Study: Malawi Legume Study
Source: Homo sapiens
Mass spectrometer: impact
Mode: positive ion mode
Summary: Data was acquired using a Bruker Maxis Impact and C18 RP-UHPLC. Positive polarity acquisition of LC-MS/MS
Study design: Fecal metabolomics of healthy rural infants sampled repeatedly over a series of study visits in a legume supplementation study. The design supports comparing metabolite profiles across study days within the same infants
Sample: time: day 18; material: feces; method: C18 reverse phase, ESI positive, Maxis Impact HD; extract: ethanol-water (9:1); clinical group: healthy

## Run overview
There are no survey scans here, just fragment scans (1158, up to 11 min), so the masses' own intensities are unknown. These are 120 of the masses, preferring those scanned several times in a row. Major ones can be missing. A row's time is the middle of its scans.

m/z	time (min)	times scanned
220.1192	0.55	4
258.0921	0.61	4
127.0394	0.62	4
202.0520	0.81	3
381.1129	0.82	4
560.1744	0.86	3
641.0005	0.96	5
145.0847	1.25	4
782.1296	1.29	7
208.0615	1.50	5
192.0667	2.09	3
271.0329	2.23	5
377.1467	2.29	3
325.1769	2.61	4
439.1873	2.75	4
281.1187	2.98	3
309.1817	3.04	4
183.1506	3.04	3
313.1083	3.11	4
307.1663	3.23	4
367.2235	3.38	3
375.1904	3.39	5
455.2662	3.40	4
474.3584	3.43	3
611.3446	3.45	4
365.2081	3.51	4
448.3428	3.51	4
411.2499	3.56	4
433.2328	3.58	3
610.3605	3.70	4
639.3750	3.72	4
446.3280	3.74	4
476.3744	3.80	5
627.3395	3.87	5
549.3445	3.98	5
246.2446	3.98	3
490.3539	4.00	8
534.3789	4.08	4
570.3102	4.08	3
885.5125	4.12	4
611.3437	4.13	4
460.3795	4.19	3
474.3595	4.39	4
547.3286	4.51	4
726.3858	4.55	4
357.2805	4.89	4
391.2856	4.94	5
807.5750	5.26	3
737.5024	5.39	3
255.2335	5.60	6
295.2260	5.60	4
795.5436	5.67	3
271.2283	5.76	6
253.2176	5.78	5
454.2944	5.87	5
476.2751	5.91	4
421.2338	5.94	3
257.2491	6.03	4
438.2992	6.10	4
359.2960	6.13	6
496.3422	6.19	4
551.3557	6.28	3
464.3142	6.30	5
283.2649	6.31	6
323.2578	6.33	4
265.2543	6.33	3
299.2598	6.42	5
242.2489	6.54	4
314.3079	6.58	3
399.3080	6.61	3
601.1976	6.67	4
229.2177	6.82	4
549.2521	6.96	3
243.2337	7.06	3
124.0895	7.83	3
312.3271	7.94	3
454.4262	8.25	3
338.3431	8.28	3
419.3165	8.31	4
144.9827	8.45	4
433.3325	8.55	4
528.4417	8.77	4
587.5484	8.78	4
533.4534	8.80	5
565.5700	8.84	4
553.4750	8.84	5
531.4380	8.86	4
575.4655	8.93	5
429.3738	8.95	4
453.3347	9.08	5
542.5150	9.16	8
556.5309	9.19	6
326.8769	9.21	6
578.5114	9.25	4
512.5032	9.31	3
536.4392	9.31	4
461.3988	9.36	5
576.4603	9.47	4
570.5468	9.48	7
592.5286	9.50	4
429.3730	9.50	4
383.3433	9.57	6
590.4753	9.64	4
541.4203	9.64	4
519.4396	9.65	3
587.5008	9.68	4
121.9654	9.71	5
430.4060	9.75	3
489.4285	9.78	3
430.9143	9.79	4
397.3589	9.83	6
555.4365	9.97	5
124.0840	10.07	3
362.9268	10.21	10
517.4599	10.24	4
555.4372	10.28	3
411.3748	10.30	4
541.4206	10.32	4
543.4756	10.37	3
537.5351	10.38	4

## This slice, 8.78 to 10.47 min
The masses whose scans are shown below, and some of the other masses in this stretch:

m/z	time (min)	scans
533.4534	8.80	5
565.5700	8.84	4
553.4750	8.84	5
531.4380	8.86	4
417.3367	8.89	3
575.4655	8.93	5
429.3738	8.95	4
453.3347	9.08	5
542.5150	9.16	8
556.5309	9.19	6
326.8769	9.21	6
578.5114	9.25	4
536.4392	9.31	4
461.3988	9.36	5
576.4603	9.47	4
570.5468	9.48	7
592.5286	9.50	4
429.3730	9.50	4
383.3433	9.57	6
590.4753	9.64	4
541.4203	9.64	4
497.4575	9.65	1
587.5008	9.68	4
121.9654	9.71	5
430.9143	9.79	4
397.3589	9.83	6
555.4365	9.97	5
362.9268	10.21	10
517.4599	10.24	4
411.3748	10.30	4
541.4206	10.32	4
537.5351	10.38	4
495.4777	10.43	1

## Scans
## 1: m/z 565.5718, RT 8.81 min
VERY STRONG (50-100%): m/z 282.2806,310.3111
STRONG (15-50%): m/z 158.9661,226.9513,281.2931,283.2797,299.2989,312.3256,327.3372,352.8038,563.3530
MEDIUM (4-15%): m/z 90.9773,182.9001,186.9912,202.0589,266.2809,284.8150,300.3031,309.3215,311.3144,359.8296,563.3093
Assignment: Tentative composition C36H73N2O2+. A better scan would help confirm this.

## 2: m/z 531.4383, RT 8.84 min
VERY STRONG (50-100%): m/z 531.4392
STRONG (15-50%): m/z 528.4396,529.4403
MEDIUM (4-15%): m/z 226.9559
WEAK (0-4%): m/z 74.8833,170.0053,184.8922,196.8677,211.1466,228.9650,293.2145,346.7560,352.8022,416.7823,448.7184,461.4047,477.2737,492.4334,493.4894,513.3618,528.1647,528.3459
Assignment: Tentative composition C32H60NaO4+. This ion alone may not settle the call.

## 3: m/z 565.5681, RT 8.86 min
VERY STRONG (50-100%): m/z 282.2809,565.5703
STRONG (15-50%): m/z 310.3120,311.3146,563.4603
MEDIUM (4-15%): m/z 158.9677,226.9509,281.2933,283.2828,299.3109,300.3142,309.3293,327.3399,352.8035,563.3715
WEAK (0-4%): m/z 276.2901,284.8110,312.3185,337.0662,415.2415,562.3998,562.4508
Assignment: Tentative composition C36H73N2O2+. Confidence 0.68.
Candidates for C36H72N2O2 [M+H]+, with the chance of each: N-[2-(hexadecanoylamino)ethyl]octadecanamide, CCCCCCCCCCCCCCCCCC(=O)NCCNC(=O)CCCCCCCCCCCCCCC, p=0.20; N-[4-(hexadecanoylamino)butyl]hexadecanamide, CCCCCCCCCCCCCCCC(=O)NCCCCNC(=O)CCCCCCCCCCCCCCC, p=0.10; something else, p=0.70
Peak formulas, by exact mass: m/z 565.5703 C36H73N2O2+ precursor; m/z 310.3120 C20H40NO+; m/z 282.2809 C18H36NO+; m/z 281.2933 C18H37N2+

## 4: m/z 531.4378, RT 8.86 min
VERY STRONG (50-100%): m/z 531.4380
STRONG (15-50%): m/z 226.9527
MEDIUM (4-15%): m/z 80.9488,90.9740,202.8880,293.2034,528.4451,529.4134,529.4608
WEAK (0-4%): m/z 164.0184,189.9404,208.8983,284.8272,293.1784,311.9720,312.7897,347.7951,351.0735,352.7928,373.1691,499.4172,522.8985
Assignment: Tentative composition C32H60NaO4+. This ion alone may not settle the call.

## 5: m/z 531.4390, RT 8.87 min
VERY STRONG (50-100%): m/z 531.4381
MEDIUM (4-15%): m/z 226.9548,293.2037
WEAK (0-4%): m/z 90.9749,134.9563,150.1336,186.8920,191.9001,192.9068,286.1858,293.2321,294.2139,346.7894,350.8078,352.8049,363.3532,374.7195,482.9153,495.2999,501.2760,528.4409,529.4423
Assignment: Tentative composition C32H60NaO4+. This ion alone may not settle the call.

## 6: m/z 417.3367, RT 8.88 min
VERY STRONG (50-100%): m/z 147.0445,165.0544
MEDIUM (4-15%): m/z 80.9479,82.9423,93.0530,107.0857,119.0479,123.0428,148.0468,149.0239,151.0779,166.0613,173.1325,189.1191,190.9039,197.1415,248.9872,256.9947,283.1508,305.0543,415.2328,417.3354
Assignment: Ion C27H45O3+, likely [M+H]+ of C27H44O3; structure open. Confidence 0.87.
Candidates for C27H44O3 [M+H]+, with the chance of each: Octadecyl cis-p-coumarate, CCCCCCCCCCCCCCCCCCOC(=O)C=Cc1ccc(O)cc1, p=0.45; 3-(4-octadecoxyphenyl)prop-2-enoic acid, CCCCCCCCCCCCCCCCCCOc1ccc(C=CC(=O)O)cc1, p=0.16; something else, p=0.39
Peak formulas, by exact mass: m/z 417.3354 C27H45O3+ precursor; m/z 173.1325 C13H17+; m/z 165.0544 C9H9O3+; m/z 149.0239 C8H5O3+; m/z 147.0445 C9H7O2+; m/z 107.0857 C8H11+

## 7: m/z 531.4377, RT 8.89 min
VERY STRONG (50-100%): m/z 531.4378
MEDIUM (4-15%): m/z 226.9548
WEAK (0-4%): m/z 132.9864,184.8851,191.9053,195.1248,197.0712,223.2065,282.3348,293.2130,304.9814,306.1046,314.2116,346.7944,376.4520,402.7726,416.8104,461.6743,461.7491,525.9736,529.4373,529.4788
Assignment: Tentative composition C32H60NaO4+. This ion alone may not settle the call.

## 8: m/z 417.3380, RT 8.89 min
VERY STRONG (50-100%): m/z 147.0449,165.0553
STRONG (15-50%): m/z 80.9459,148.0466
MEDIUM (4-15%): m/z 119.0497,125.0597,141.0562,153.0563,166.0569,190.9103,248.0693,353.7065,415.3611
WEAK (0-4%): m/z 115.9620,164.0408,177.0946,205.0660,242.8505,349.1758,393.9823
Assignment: Tentative composition C27H45O3+. A better scan would help confirm this. Confidence 0.83.
Candidates for C27H44O3 [M+H]+, with the chance of each: 3-(4-octadecoxyphenyl)prop-2-enoic acid, CCCCCCCCCCCCCCCCCCOc1ccc(C=CC(=O)O)cc1, p=0.11; Octadecyl cis-p-coumarate, CCCCCCCCCCCCCCCCCCOC(=O)C=Cc1ccc(O)cc1, p=0.05; something else, p=0.84
Peak formulas, by exact mass: m/z 165.0553 C9H9O3+; m/z 147.0449 C9H7O2+; m/z 125.0597 C7H9O2+; m/z 119.0497 C8H7O+

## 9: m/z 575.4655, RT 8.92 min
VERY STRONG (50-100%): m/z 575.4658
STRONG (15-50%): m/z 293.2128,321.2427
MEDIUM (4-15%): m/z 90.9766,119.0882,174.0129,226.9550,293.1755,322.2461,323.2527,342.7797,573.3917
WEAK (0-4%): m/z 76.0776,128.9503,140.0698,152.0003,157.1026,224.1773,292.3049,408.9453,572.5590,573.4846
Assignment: Tentative composition C36H63O5+. A better scan would help confirm this.

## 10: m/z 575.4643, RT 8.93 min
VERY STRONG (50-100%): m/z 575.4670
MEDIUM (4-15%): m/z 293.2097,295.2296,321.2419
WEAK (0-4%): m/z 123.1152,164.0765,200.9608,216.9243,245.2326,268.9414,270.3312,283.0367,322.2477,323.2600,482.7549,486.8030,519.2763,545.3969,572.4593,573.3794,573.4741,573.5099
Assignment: Tentative composition C36H63O5+. A better scan would help confirm this.

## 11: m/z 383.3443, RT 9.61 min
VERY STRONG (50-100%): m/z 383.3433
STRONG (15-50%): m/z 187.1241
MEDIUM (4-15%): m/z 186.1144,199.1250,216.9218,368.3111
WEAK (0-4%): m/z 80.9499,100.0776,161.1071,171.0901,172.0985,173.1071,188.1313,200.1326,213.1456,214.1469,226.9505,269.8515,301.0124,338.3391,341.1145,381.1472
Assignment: Tentative composition C26H43N2+. A better scan would help confirm this. Confidence 0.74.
Peak formulas, by exact mass: m/z 383.3433 C26H43N2+ precursor; m/z 187.1241 C12H15N2+; m/z 173.1071 C11H13N2+; m/z 161.1071 C10H13N2+

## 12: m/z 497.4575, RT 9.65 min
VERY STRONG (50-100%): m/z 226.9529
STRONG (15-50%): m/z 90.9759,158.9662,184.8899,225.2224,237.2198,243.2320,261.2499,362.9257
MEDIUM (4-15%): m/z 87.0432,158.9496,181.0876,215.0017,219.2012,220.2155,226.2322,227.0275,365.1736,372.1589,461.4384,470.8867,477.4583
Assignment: Tentative composition C31H61O4+. Much of the strong signal is not assigned to this ion.

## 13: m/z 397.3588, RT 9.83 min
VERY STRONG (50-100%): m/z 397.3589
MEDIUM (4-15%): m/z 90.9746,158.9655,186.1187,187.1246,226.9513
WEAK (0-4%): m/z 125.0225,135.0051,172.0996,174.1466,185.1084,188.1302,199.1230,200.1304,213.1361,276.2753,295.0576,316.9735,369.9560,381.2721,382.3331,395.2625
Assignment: Tentative composition C27H45N2+. A better scan would help confirm this.

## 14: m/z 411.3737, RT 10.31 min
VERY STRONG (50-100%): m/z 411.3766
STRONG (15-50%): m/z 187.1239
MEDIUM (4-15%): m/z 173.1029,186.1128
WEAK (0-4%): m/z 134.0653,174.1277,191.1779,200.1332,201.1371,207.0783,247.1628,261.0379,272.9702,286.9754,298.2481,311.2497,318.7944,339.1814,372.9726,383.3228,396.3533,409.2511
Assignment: Fragments with one fitting formula: 174.1277 C12H16N+. Tentative formulas, best first: C28H47N2+, score 0.11. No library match.

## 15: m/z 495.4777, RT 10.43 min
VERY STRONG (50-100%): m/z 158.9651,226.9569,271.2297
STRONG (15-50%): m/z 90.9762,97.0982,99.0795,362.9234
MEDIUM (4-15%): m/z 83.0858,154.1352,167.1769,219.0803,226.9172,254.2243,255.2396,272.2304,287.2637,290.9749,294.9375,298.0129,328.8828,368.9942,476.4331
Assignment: Tentative composition C32H63O3+. Much of the strong signal is not assigned to this ion.

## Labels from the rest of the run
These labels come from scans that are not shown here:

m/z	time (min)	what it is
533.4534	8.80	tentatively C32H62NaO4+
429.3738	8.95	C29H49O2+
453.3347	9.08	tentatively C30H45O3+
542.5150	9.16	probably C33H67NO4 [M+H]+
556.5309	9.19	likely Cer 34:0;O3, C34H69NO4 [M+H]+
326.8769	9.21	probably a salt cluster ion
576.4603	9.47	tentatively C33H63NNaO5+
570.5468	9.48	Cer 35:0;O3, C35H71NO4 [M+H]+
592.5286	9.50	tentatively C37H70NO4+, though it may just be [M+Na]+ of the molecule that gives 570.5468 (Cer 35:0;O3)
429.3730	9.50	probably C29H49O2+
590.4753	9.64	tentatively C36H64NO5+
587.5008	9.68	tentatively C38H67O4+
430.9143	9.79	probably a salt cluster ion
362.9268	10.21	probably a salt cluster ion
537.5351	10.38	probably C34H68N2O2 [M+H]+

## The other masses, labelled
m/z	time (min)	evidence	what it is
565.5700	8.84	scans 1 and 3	tentatively C36H73N2O2+
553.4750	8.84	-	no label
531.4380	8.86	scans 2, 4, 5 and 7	tentatively C32H60NaO4+
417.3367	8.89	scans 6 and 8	probably C27H44O3 [M+H]+
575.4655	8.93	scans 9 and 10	tentatively C36H63O5+
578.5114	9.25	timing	probably [M+Na]+ of the molecule that gives 556.5309 (likely Cer 34:0;O3)
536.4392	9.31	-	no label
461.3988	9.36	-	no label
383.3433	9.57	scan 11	tentatively C26H43N2+
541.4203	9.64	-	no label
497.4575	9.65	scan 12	tentatively C31H61O4+ (the spectrum may be mixed)
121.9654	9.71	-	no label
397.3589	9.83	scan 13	tentatively C27H45N2+
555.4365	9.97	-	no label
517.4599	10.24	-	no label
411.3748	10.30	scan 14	no label
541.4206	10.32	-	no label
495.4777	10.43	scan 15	tentatively C32H63O3+ (the spectrum may be mixed)

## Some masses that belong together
- At 9.19 min, 2 masses probably come from one molecule, likely Cer 34:0;O3 (C34H69NO4): 556.5309 [M+H]+ and 578.5114 [M+Na]+.